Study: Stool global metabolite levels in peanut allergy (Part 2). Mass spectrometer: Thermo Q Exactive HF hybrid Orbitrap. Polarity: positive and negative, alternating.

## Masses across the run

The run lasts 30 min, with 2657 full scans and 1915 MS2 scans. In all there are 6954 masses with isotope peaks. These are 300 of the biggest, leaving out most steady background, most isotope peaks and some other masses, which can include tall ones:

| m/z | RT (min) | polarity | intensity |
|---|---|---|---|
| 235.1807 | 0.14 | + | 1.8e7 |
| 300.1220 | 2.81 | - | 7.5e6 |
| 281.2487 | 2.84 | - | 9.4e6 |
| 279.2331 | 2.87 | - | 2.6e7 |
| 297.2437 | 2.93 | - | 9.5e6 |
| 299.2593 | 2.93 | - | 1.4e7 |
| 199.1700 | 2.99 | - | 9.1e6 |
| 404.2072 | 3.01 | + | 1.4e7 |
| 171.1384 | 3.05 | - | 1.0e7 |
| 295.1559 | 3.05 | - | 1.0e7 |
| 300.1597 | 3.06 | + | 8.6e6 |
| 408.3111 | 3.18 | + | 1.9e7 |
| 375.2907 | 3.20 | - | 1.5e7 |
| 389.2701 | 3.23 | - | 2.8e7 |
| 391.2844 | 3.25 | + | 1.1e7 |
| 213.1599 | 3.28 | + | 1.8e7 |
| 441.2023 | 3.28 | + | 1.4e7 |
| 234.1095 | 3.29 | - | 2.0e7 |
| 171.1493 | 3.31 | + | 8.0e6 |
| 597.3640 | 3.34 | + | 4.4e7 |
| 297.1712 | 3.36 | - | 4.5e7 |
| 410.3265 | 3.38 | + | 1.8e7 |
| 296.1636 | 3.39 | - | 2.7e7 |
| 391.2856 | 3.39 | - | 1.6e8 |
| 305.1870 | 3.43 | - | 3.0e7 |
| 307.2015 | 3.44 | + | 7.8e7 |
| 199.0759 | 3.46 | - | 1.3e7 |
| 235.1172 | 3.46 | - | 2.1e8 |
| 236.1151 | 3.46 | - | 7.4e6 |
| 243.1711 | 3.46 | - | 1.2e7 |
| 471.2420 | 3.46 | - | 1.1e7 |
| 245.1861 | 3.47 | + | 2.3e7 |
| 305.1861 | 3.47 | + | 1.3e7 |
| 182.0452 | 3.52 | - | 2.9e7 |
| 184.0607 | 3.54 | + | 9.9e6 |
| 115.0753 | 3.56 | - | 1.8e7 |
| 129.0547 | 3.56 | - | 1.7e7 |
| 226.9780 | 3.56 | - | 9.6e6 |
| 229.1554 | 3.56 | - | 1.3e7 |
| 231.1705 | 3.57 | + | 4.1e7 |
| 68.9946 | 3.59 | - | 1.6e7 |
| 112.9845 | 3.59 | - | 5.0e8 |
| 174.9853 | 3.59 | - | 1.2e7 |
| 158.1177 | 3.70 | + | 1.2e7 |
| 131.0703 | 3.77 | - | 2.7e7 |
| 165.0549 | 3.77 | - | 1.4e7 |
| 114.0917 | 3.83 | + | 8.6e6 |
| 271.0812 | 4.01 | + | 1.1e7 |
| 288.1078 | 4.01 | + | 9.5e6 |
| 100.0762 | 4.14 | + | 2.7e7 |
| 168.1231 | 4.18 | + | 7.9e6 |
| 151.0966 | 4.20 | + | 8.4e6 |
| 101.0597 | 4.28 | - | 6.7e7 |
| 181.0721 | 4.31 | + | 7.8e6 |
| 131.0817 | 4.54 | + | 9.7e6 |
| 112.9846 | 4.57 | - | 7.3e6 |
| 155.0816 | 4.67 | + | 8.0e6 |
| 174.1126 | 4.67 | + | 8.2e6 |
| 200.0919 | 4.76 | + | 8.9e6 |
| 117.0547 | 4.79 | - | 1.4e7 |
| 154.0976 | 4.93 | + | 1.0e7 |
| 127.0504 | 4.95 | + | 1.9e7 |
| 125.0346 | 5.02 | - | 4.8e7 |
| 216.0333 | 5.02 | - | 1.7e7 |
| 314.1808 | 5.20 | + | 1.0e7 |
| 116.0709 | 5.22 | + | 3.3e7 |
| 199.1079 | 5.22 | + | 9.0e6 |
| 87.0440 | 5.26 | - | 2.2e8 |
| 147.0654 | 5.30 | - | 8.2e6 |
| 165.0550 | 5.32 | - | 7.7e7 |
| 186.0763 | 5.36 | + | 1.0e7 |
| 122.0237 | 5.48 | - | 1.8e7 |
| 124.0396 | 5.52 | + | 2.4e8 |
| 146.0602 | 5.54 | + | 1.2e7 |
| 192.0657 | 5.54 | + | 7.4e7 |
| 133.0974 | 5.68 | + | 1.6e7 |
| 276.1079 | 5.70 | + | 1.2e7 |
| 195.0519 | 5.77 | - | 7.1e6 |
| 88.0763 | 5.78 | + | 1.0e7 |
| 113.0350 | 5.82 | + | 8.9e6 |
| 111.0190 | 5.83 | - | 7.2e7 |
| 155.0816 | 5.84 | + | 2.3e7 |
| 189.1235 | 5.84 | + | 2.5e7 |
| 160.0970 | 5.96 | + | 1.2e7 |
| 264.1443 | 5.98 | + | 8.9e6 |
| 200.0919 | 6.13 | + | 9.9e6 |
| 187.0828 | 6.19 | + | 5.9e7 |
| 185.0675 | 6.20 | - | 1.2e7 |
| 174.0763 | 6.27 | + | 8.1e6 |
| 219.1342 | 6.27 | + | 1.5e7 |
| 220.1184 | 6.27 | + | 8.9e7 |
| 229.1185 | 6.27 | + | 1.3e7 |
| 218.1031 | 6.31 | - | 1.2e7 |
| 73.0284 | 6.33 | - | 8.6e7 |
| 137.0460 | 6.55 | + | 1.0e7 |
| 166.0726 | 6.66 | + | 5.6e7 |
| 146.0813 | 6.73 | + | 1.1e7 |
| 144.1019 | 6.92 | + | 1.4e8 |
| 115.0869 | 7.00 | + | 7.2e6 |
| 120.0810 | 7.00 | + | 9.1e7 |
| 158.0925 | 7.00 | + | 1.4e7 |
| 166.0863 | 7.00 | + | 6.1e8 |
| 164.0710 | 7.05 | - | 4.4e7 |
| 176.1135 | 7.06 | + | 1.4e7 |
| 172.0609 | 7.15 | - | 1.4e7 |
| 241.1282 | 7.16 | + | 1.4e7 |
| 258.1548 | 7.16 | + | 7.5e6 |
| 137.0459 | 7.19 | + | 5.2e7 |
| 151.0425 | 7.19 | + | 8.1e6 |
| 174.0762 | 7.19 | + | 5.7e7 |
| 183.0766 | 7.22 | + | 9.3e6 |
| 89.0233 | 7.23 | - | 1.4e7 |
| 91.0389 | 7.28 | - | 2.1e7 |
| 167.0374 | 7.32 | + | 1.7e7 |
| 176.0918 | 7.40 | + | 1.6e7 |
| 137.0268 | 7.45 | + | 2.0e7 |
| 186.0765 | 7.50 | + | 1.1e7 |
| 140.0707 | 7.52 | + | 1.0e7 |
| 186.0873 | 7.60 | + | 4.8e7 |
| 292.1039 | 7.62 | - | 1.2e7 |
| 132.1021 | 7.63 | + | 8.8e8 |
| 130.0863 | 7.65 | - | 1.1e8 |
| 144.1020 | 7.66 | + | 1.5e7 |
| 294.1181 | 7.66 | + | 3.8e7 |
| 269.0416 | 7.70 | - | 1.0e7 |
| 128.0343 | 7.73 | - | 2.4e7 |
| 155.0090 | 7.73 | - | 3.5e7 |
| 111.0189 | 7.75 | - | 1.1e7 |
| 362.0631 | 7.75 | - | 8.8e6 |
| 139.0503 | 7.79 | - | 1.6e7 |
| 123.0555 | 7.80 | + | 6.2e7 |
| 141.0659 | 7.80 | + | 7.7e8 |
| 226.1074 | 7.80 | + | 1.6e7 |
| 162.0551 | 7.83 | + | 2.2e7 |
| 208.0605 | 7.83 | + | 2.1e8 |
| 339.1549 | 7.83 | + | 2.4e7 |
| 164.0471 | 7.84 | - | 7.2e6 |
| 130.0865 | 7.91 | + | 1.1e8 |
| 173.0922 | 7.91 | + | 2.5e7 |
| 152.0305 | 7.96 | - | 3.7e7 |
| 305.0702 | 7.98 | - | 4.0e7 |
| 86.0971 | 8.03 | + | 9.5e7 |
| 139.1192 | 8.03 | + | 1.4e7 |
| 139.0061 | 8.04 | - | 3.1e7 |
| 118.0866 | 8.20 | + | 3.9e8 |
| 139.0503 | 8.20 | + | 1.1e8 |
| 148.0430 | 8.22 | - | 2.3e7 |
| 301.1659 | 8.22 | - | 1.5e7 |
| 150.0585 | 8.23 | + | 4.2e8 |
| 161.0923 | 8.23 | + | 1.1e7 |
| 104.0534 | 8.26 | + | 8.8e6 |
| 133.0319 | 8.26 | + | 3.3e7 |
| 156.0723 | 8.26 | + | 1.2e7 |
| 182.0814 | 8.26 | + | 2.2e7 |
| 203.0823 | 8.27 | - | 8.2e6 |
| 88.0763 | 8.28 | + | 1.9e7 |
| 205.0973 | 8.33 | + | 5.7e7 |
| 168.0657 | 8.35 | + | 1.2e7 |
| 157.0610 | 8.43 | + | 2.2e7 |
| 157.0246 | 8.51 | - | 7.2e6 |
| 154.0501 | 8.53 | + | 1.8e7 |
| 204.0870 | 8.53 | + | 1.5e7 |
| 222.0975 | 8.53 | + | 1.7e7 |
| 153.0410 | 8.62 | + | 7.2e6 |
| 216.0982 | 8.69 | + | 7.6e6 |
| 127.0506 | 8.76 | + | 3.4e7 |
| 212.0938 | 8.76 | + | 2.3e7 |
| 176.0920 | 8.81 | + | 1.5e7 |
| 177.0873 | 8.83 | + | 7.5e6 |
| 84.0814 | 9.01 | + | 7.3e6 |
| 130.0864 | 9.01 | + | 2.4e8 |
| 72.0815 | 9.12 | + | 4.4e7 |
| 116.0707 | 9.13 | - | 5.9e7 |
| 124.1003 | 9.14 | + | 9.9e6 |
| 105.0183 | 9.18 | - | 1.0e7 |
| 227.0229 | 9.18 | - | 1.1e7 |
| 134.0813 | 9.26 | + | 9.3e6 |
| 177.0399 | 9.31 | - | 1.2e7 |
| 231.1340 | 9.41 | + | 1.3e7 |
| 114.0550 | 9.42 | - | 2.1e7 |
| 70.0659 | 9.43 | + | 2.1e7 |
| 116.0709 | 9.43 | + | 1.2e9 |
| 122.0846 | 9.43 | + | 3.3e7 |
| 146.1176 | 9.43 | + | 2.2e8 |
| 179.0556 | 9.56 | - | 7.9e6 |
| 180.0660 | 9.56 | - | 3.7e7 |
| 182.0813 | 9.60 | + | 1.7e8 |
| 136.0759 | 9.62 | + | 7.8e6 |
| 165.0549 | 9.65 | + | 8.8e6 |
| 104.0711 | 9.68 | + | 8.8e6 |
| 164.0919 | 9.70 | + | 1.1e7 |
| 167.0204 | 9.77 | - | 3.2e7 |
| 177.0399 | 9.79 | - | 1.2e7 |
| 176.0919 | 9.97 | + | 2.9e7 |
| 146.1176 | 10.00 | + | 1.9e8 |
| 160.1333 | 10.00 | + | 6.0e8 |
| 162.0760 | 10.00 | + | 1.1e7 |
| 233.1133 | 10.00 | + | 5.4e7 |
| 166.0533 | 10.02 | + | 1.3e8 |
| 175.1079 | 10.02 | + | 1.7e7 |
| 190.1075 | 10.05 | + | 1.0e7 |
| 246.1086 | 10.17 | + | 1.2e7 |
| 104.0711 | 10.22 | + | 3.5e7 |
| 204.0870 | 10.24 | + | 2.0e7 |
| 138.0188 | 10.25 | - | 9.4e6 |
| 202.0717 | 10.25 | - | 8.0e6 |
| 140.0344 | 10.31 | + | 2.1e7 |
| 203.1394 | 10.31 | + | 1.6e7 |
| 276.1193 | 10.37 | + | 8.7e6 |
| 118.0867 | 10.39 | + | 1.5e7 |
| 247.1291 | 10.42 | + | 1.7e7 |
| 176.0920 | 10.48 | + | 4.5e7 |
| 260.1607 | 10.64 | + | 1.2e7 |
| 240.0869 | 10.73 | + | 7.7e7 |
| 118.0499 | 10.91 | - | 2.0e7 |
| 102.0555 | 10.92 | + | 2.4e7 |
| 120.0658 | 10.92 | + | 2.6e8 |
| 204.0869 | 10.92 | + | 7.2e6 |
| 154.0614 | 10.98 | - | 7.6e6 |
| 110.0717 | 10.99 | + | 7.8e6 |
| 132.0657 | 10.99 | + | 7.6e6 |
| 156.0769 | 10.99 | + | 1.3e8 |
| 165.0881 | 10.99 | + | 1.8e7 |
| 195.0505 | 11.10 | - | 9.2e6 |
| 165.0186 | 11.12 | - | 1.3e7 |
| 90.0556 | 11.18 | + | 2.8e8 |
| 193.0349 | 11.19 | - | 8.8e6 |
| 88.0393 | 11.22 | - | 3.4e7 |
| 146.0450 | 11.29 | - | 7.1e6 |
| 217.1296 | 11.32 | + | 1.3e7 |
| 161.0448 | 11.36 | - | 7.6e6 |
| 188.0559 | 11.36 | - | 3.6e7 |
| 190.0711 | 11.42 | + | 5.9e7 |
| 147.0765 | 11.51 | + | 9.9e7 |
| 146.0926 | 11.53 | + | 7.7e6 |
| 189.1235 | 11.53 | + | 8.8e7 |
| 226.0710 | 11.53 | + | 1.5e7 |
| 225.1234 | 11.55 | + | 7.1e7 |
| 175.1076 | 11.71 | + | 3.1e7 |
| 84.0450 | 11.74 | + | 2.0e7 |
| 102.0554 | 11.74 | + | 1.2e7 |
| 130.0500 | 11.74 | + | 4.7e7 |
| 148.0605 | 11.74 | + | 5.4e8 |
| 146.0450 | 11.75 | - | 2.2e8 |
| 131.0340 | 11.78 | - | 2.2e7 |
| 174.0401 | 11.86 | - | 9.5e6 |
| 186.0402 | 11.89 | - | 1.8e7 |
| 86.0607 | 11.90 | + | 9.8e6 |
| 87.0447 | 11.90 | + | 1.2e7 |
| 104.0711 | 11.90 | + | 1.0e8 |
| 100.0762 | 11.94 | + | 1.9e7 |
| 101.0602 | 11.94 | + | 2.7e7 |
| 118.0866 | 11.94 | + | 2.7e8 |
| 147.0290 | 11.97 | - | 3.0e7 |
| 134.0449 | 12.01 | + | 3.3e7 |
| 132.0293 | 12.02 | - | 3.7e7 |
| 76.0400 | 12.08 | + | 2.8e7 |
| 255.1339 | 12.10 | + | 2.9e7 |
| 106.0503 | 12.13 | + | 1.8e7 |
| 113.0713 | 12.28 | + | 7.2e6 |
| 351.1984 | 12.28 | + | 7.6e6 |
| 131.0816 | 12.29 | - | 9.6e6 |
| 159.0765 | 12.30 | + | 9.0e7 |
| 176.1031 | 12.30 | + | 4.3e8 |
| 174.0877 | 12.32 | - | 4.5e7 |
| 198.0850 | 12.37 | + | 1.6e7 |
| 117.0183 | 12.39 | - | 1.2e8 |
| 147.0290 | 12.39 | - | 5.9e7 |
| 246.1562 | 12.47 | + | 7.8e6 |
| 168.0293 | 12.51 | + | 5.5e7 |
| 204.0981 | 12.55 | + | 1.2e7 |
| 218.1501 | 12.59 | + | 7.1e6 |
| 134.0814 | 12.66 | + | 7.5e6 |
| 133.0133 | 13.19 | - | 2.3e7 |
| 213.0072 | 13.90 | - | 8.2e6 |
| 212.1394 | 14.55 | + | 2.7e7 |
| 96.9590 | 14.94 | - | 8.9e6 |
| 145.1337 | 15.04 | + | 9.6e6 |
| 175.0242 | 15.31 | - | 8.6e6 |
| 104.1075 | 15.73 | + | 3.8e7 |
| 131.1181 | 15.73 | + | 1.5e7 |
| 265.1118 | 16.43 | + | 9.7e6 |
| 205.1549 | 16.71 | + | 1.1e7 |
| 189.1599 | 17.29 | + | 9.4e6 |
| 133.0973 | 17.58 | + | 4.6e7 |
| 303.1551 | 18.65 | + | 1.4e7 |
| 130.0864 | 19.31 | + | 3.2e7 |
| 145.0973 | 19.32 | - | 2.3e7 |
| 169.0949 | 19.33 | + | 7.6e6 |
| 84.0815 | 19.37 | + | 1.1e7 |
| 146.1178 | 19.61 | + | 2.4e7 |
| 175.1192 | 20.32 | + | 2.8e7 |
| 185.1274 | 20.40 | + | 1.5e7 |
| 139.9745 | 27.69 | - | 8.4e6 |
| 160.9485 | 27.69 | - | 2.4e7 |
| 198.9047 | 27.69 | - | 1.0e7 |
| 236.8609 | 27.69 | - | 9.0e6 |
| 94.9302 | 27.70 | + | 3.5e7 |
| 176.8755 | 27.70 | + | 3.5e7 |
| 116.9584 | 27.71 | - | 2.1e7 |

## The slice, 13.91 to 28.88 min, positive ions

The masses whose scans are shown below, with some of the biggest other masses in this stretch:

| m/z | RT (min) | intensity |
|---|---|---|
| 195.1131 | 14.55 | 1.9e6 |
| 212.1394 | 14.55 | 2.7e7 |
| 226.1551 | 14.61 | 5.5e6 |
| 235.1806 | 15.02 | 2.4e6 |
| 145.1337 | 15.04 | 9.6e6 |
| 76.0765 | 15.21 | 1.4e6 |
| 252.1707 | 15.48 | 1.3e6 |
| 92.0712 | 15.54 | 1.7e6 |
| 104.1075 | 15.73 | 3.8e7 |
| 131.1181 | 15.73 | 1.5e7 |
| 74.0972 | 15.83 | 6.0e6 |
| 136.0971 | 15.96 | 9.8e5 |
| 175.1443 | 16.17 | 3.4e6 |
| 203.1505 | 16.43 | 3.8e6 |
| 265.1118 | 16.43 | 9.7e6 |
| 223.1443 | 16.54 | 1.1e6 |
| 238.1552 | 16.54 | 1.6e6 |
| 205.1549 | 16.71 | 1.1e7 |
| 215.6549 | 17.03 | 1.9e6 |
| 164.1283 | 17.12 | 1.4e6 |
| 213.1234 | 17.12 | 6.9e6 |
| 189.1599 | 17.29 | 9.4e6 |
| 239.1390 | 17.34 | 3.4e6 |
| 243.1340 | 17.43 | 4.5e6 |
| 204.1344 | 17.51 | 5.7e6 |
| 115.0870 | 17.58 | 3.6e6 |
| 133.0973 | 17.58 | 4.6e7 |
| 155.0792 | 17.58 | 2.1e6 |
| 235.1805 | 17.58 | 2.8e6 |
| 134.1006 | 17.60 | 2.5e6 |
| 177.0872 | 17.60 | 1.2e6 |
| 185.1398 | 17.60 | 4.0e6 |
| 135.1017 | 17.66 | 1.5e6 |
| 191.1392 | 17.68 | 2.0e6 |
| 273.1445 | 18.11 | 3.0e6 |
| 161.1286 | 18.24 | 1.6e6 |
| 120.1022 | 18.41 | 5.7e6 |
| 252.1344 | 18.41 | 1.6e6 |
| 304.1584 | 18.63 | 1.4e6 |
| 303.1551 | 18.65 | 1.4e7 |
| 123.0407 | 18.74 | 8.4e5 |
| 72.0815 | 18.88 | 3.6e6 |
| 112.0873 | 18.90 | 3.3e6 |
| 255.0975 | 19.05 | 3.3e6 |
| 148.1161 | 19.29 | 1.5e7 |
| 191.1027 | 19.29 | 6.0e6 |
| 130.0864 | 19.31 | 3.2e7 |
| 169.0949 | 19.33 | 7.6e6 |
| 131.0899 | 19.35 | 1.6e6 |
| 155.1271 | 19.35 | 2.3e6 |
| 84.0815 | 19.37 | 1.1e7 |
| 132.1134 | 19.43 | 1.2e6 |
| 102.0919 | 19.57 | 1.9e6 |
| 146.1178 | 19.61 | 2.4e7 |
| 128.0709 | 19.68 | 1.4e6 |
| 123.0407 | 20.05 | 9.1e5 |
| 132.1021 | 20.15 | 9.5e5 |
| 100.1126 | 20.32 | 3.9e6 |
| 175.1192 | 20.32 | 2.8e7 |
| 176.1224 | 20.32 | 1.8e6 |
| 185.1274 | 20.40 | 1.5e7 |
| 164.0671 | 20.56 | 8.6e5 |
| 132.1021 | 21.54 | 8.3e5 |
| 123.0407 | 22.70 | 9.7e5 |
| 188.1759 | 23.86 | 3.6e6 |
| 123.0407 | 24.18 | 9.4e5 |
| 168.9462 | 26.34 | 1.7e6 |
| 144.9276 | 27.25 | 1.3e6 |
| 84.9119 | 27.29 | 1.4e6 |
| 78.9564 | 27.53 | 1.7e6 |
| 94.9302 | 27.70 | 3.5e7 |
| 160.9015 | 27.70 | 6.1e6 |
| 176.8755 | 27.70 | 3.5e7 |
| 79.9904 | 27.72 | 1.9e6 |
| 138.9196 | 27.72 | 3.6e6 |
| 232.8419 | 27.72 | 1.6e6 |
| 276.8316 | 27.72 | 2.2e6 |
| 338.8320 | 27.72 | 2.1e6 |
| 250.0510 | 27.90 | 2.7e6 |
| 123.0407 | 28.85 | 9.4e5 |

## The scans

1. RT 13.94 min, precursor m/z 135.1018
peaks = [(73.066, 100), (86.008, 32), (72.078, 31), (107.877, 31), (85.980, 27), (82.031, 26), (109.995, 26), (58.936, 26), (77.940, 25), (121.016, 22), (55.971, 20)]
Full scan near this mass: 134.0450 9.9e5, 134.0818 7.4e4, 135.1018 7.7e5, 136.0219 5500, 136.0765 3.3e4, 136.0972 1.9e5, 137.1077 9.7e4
Tentative composition C6H15O3+. A better scan would help confirm this. Some main peaks are unassigned, so the spectrum may be mixed.

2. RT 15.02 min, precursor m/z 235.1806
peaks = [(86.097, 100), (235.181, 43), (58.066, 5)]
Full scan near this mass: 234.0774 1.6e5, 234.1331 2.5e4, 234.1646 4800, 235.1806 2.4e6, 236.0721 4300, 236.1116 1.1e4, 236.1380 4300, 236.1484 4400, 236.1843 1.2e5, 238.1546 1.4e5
Ion C14H23N2O+, likely [M+H]+ of C14H22N2O; structure open.
Peaks: m/z 58.066 C3H8N+; m/z 86.097 C5H12N+; m/z 235.181 C14H23N2O+ (precursor)

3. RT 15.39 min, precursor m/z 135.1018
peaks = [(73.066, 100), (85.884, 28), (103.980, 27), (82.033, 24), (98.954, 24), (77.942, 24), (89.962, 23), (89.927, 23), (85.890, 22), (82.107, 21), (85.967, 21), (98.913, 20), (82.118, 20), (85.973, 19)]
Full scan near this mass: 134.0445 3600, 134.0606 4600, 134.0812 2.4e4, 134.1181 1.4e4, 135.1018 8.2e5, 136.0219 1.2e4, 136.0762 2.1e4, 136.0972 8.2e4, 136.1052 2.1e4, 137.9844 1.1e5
Ion C6H15O3+, likely [M+H]+ of C6H14O3; structure open. Some main peaks are unassigned, so the spectrum may be mixed.

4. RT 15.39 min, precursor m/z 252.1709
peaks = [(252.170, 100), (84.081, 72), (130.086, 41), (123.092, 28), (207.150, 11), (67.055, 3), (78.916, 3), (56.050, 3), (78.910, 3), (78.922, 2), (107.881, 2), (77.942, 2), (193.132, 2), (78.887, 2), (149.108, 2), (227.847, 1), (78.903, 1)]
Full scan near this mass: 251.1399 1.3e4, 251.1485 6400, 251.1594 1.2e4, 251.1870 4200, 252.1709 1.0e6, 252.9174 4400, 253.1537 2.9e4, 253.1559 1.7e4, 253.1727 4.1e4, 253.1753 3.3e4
Ion C13H22N3O2+, likely [M]+ of C13H22N3O2; structure open. Class: Carboxylic acids and derivatives.
Structure candidates for C13H22N3O2 [M]+, most likely first: CN(C)c1cc[n+](CCCCC(N)C(=O)O)cc1 (in silico), p=20%; not listed, p=80%
Peaks: m/z 67.055 C5H7+; m/z 84.081 C5H10N+; m/z 123.092 C7H11N2+; m/z 130.086 C6H12NO2+; m/z 207.150 C12H19N2O+ loss of CH3NO; m/z 252.170 C13H22N3O2+ (precursor)

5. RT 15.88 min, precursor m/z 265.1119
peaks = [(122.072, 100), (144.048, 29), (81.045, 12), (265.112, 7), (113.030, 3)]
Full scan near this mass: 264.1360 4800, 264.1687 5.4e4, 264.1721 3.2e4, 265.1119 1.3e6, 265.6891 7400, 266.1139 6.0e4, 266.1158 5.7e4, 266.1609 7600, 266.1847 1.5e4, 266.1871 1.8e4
C12H17N4OS, seen as [M]+. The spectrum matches Thiamine, c1sc(CCO)c(C)[n+]1Cc1cnc(C)[nH]c1=N (MSI level 2).
Peaks: m/z 81.045 C4H5N2+; m/z 122.072 C6H8N3+ from *Cc1cnc(C)[nH]c1=N; m/z 144.048 C6H10NOS+; m/z 265.112 C12H17N4OS+ (precursor)

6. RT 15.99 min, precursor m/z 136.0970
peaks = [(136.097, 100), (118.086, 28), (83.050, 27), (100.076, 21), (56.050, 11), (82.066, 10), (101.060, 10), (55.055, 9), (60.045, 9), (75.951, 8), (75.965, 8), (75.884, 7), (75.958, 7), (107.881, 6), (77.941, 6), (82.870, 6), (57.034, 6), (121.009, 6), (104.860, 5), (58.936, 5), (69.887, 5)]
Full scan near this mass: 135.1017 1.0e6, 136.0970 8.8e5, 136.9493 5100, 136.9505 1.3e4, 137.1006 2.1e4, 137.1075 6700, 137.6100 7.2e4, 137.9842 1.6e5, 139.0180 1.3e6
Ion C5H14NO3+, likely [M+H]+ of C5H13NO3; structure open.
Structure candidates for C5H13NO3 [M+H]+, most likely first: 4-aminopentane-1,2,3-triol, CC(N)C(O)C(O)CO, p=6%; 1-aminopentane-2,3,4-triol, CC(O)C(O)C(O)CN, p=4%; 3-aminopentane-1,2,4-triol, CC(O)C(N)C(O)CO, p=4%; 2-aminopentane-1,3,4-triol, CC(O)C(O)C(N)CO, p=4%; not listed, p=82%
Peaks: m/z 55.055 C4H7+; m/z 56.050 C3H6N+; m/z 57.034 C3H5O+; m/z 60.045 C2H6NO+ loss of C3H8O2; m/z 82.066 C5H8N+ loss of 3 H2O; m/z 83.050 C5H7O+ loss of 2 H2O + NH3; m/z 100.076 C5H10NO+ loss of 2 H2O; m/z 101.060 C5H9O2+ loss of H2O + NH3; m/z 118.086 C5H12NO2+ loss of H2O; m/z 136.097 C5H14NO3+ (precursor)

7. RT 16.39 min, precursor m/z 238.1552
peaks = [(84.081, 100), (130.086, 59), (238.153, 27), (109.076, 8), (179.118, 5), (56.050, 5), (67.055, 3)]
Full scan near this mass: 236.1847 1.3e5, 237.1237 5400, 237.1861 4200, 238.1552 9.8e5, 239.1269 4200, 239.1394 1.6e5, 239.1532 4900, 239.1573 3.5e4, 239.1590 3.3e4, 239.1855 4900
[M+H]+ of C12H19N3O2; best candidate, uncertain: 2-amino-6-(pyridin-2-ylmethylamino)hexanoic acid, NC(CCCCNCc1ccccn1)C(=O)O. Class: Carboxylic acids and derivatives.
Structure candidates for C12H19N3O2 [M+H]+, most likely first: 2-amino-6-(pyridin-2-ylmethylamino)hexanoic acid, NC(CCCCNCc1ccccn1)C(=O)O, p=59%; not listed, p=41%
Peaks: m/z 56.050 C3H6N+; m/z 84.081 C5H10N+; m/z 109.076 C6H9N2+; m/z 130.086 C6H12NO2+; m/z 179.118 C10H15N2O+ loss of C2H5NO; m/z 238.153 C12H20N3O2+ (precursor)

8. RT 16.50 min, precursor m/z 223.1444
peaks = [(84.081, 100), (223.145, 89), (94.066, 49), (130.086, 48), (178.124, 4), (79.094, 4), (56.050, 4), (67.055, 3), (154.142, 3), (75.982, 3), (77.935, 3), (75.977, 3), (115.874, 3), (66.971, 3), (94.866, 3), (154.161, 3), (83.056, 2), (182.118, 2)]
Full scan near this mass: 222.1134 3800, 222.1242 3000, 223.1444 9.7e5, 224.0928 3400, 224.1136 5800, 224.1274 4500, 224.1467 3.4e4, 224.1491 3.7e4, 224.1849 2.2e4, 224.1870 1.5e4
Composition C12H19N2O2+; not identified further. Class: Carboxylic acids and derivatives.
Peaks: m/z 84.081 C5H10N+; m/z 94.066 C6H8N+; m/z 130.086 C6H12NO2+ loss of C6H7N; m/z 178.124 C11H16NO+ loss of CH3NO; m/z 223.145 C12H19N2O2+ (precursor)

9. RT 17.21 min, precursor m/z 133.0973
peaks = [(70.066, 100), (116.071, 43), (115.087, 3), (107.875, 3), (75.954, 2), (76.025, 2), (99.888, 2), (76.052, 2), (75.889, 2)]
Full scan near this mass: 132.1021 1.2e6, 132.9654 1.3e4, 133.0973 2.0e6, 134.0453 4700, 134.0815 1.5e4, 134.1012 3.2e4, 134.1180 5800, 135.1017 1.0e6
[M+H]+ of C5H12N2O2; best candidate, uncertain: Ornithine, NCCCC(N)C(=O)O. Class: Carboxylic acids and derivatives.
Structure candidates for C5H12N2O2 [M+H]+, most likely first: Ornithine, NCCCC(N)C(=O)O, p=55%; not listed, p=45%
Peaks: m/z 70.066 C4H8N+ loss of CH5NO2; m/z 116.071 C5H10NO2+ loss of NH3

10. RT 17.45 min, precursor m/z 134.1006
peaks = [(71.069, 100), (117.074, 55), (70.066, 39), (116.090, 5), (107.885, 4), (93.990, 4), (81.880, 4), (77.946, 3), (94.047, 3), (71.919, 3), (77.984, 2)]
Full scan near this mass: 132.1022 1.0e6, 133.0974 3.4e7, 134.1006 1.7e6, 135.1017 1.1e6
Losses from the precursor: NH3 to 117.074.

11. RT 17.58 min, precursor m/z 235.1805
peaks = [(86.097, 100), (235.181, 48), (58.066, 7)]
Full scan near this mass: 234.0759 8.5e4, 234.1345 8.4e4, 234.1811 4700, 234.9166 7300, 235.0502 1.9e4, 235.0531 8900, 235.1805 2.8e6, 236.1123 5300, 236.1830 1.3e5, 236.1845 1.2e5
Ion C14H23N2O+, likely [M+H]+ of C14H22N2O; structure open.
Peaks: m/z 58.066 C3H8N+; m/z 86.097 C5H12N+; m/z 235.181 C14H23N2O+ (precursor)

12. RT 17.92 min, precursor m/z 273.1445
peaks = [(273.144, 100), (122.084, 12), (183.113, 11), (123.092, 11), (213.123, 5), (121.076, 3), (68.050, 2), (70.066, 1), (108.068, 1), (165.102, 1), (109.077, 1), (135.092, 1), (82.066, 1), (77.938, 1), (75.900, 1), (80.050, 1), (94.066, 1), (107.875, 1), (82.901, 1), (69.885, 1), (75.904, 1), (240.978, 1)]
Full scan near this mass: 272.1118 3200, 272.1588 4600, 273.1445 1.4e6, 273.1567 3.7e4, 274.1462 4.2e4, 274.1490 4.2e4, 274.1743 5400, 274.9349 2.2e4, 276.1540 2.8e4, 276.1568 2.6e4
Tentative composition C12H21N2O5+.
Peaks: m/z 68.050 C4H6N+; m/z 70.066 C4H8N+; m/z 80.050 C5H6N+; m/z 82.066 C5H8N+; m/z 94.066 C6H8N+; m/z 109.077 C6H9N2+; m/z 121.076 C7H9N2+; m/z 122.084 C7H10N2+•; m/z 123.092 C7H11N2+; m/z 135.092 C8H11N2+; m/z 165.102 C9H13N2O+; m/z 183.113 C9H15N2O2+ loss of C3H6O3; m/z 213.123 C10H17N2O3+ loss of C2H4O2; m/z 273.144 C12H21N2O5+ (precursor)

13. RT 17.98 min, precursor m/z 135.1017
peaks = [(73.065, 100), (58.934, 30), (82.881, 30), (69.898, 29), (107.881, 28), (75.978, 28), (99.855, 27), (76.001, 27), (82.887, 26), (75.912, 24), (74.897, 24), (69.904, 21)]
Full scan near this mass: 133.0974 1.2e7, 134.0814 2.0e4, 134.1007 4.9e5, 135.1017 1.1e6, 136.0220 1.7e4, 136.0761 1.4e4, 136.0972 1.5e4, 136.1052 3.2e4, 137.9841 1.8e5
Ion C6H15O3+, likely [M+H]+ of C6H14O3; structure open. Some main peaks are unassigned, so the spectrum may be mixed.

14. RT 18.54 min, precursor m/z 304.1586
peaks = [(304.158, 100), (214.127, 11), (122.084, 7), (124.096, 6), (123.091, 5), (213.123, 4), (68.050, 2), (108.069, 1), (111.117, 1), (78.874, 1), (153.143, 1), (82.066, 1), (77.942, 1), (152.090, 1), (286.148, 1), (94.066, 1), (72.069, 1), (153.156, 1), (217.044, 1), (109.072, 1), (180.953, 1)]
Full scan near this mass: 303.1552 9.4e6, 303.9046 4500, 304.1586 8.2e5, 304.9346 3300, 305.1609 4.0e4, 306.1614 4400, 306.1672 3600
Losses from the precursor: C6H12O6 to 124.096. Small ions: 123.091 C7H11N2+, 111.117 C8H15+, 94.066 C6H8N+, 82.066 C5H8N+, 68.050 C4H6N+.

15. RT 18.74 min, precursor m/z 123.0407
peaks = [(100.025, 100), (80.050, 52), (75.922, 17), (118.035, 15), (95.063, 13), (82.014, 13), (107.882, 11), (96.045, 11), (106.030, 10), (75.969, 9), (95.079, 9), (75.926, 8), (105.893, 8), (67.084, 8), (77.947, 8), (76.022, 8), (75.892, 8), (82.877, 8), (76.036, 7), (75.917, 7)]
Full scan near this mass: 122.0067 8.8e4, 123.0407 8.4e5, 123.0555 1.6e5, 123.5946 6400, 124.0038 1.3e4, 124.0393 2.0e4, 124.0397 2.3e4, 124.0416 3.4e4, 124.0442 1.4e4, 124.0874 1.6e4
Likely magnesium adduct ion: MgC4H7N2O+.

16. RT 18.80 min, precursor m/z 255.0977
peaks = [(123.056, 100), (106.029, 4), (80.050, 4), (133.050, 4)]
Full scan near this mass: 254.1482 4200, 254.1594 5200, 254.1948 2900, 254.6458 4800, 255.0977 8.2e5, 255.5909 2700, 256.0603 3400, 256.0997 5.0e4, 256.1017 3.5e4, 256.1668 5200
[M]+, C11H15N2O5, NC(=O)c1ccc[n+](C2OC(CO)C(O)C2O)c1, Nicotinamide riboside [level 2].
Peaks: m/z 123.056 C6H7N2O+; m/z 133.050 C5H9O4+ from *C1OC(CO)C(O)C1O

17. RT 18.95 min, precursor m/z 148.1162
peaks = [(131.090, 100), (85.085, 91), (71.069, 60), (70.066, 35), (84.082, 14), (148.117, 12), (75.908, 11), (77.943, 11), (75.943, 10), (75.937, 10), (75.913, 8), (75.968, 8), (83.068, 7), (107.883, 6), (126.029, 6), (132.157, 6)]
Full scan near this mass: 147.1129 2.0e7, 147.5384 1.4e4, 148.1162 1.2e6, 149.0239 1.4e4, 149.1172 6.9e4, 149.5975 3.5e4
Composition C6H15N2O2+; not identified further. What was isolated is the M+1 isotope of that ion.

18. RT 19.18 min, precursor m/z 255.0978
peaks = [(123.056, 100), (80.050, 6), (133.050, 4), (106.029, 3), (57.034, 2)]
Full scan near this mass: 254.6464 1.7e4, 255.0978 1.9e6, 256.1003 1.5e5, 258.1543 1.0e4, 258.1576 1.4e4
Nicotinamide riboside, NC(=O)c1ccc[n+](C2OC(CO)C(O)C2O)c1; C11H15N2O5, [M]+. No standard was run. Class: Organooxygen compounds.
Structure candidates for C11H15N2O5 [M]+, most likely first: Nicotinamide riboside, NC(=O)c1ccc[n+](C2OC(CO)C(O)C2O)c1, p=94%; not listed, p=6%
Peaks: m/z 80.050 C5H6N+; m/z 123.056 C6H7N2O+

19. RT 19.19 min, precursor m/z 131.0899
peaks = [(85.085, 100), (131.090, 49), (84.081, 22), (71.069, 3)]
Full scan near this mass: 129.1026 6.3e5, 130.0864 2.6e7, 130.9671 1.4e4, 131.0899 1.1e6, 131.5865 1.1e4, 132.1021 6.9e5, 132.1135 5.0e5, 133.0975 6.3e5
Losses from the precursor: CH2O2 to 85.085.

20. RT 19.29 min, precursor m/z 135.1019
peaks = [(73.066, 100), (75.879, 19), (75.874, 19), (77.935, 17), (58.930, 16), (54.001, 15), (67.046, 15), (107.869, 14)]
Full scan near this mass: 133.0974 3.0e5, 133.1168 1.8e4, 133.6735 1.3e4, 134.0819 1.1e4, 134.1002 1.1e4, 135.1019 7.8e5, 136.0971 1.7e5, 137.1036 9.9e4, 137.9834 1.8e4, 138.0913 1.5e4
Ion C6H15O3+, likely [M+H]+ of C6H14O3; structure open. Some main peaks are unassigned, so the spectrum may be mixed.

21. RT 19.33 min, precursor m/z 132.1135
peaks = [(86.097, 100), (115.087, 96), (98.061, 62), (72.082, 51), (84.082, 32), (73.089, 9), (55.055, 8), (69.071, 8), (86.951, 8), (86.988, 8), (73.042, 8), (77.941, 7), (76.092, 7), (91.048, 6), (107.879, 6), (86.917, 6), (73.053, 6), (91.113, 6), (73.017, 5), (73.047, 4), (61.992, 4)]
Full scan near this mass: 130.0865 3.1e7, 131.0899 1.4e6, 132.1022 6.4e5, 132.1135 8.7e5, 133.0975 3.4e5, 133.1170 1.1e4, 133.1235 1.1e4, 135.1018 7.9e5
Composition C5H14N3O+; not identified further.

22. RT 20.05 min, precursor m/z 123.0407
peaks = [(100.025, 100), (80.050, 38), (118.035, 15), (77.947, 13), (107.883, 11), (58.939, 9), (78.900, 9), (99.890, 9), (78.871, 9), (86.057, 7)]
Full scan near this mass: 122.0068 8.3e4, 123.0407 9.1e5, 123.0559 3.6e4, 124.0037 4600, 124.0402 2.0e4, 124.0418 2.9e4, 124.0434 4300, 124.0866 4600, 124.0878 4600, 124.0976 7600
Likely magnesium adduct ion: MgC4H7N2O+. A better scan would help confirm this.

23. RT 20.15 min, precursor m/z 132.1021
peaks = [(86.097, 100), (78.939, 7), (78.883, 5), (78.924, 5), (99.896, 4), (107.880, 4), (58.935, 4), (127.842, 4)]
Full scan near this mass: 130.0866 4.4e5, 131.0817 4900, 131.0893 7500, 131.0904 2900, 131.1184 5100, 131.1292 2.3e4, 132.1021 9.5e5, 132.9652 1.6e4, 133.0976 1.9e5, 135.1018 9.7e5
Ion C6H14NO2+, likely [M+H]+ of C6H13NO2; structure open.
Structure candidates for C6H13NO2 [M+H]+, most likely first: Isoleucine, CCC(C)C(N)C(=O)O, p=29%; Leucine, CC(C)CC(N)C(=O)O, p=5%; not listed, p=66%
Peaks: m/z 86.097 C5H12N+ loss of CH2O2

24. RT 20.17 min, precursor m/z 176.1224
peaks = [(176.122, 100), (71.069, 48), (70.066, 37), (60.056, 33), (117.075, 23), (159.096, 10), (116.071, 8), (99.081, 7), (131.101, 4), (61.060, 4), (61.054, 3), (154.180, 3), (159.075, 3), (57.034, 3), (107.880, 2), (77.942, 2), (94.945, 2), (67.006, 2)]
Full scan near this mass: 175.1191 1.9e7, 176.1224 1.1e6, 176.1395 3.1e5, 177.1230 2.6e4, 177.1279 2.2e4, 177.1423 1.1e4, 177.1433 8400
Losses from the precursor: NH3 to 159.096. Small ions: 70.066 C4H8N+. Often a marker: 70.066 (proline immonium); isomers are possible.

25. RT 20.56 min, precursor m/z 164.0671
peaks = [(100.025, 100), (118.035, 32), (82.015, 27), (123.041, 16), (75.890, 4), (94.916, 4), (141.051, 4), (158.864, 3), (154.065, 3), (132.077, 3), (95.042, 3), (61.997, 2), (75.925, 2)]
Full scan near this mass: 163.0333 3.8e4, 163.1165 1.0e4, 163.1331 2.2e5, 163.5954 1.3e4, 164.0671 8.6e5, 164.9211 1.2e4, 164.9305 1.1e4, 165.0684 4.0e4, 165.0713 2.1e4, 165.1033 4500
Likely magnesium adduct ion: MgC6H10N3O+.

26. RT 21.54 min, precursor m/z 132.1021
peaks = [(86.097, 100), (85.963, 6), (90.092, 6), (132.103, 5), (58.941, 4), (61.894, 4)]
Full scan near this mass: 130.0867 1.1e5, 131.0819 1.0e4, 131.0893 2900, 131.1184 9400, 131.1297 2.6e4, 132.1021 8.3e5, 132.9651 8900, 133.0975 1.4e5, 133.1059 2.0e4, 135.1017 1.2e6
Ion C6H14NO2+, likely [M+H]+ of C6H13NO2; structure open. Class: Carboxylic acids and derivatives.
Structure candidates for C6H13NO2 [M+H]+, most likely first: Isoleucine, CCC(C)C(N)C(=O)O, p=27%; Leucine, CC(C)CC(N)C(=O)O, p=4%; not listed, p=69%
Peaks: m/z 86.097 C5H12N+ loss of CH2O2; m/z 90.092 C4H12NO+ loss of C2H2O; m/z 132.103 C6H14NO2+ (precursor)

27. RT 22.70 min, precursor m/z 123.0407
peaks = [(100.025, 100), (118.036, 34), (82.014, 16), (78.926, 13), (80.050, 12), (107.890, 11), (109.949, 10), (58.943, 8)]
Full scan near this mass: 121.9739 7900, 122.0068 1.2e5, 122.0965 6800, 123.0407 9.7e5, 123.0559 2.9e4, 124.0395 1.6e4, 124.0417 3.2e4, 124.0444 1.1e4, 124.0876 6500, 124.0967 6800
Likely magnesium adduct ion: MgC4H7N2O+.

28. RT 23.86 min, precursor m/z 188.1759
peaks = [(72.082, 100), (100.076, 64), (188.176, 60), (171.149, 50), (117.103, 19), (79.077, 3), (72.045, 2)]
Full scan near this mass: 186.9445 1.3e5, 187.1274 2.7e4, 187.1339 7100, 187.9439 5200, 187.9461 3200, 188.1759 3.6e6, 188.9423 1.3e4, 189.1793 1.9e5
Likely N8-Acetylspermidine, CC(=O)NCCCCNCCCN or a close isomer (C9H21N3O, [M+H]+).
Peaks: m/z 72.082 C4H10N+; m/z 100.076 C5H10NO+ loss of C4H12N2; m/z 117.103 C5H13N2O+ loss of C4H9N; m/z 171.149 C9H19N2O+ loss of NH3; m/z 188.176 C9H22N3O+ (precursor)

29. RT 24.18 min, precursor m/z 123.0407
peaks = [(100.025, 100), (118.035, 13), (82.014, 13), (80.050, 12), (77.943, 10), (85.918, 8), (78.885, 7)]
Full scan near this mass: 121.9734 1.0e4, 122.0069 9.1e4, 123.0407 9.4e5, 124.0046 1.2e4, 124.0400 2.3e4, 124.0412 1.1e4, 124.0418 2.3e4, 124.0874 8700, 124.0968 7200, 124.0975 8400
Likely magnesium adduct ion: MgC4H7N2O+.

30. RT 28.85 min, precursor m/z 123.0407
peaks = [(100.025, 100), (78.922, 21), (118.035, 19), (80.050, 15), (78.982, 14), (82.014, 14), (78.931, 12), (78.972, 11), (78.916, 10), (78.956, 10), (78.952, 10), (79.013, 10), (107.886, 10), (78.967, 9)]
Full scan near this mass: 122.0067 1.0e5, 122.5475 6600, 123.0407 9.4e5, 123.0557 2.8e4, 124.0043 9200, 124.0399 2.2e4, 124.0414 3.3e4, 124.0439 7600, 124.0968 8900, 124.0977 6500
Likely magnesium adduct ion: MgC4H7N2O+. A better scan would help confirm this.

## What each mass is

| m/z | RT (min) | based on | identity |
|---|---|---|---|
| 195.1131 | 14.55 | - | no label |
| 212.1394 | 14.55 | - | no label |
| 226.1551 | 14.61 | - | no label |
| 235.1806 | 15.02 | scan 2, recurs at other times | probably C14H22N2O [M+H]+ (perhaps background, or a peak's tail) |
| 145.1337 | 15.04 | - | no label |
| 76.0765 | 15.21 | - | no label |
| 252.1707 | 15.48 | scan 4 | probably C13H22N3O2 [M]+ |
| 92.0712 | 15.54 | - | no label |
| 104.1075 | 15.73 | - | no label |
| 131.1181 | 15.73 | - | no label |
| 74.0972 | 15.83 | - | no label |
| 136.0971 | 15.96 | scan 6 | probably C5H13NO3 [M+H]+ |
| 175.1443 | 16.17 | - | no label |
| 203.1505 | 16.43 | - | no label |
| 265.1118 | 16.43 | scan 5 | putatively Thiamine, C12H17N4OS [M]+ |
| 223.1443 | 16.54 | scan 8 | C12H19N2O2+ |
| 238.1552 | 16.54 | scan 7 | tentatively 2-amino-6-(pyridin-2-ylmethylamino)hexanoic acid, C12H19N3O2 [M+H]+ |
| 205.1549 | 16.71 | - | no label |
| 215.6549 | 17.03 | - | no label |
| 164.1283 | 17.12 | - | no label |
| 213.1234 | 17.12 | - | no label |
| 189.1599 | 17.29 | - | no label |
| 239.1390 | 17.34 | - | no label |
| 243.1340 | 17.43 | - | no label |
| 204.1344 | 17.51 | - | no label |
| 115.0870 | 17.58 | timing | probably [M+H-H2O]+ of the molecule that gives 133.0973 (tentatively Ornithine) |
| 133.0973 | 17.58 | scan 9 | tentatively Ornithine, C5H12N2O2 [M+H]+ |
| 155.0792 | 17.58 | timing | probably [M+Na]+ of the molecule that gives 133.0973 (tentatively Ornithine) |
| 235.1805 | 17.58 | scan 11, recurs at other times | probably C14H22N2O [M+H]+ (perhaps background, or a peak's tail) |
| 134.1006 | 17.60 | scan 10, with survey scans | probably an isotope peak of 133.0973 |
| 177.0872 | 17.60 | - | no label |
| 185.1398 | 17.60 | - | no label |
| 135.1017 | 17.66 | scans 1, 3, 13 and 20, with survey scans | probably an isotope peak of 133.0973, and not the ion that its scan alone suggests |
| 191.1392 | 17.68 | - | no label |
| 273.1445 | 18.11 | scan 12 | tentatively C12H21N2O5+ |
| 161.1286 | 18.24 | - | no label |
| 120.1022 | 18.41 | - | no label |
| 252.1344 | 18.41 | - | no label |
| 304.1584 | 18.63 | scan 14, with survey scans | probably an isotope peak of 303.1551 |
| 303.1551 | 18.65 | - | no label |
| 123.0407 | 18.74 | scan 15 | probably a magnesium adduct ion |
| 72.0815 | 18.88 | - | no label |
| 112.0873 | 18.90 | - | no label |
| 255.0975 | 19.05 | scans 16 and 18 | putatively Nicotinamide riboside, C11H15N2O5 [M]+ |
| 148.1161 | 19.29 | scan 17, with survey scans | probably an isotope peak of 147.1129 |
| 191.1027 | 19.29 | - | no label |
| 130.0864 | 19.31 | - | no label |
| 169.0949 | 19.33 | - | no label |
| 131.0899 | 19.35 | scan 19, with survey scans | probably an isotope peak of 130.0864 |
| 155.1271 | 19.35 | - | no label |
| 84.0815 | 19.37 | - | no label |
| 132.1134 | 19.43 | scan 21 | probably C5H14N3O+ |
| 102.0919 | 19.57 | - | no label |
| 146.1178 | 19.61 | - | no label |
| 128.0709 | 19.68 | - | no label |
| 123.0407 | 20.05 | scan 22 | probably a magnesium adduct ion |
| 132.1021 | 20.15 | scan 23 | probably C6H13NO2 [M+H]+ |
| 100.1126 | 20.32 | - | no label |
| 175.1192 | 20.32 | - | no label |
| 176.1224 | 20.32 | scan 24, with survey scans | probably an isotope peak of 175.1192 |
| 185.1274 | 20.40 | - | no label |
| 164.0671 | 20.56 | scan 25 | probably a magnesium adduct ion |
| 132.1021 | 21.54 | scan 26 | probably C6H13NO2 [M+H]+ |
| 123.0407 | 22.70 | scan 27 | probably a magnesium adduct ion |
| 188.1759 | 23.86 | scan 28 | likely N8-Acetylspermidine or an isomer, C9H21N3O [M+H]+ |
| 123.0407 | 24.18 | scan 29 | probably a magnesium adduct ion |
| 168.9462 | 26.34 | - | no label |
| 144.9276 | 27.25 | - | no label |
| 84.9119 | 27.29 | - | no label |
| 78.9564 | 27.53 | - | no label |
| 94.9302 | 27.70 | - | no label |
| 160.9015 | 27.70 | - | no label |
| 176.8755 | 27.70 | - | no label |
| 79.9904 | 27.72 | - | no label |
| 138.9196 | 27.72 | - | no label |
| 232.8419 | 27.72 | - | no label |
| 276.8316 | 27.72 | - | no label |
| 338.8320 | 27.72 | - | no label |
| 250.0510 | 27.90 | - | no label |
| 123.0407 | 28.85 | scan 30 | probably a magnesium adduct ion |

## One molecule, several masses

- At 17.58 min, 3 masses probably come from one molecule, tentatively Ornithine (C5H12N2O2): 133.0973 [M+H]+, 155.0792 [M+Na]+ and 115.0870 [M+H-H2O]+.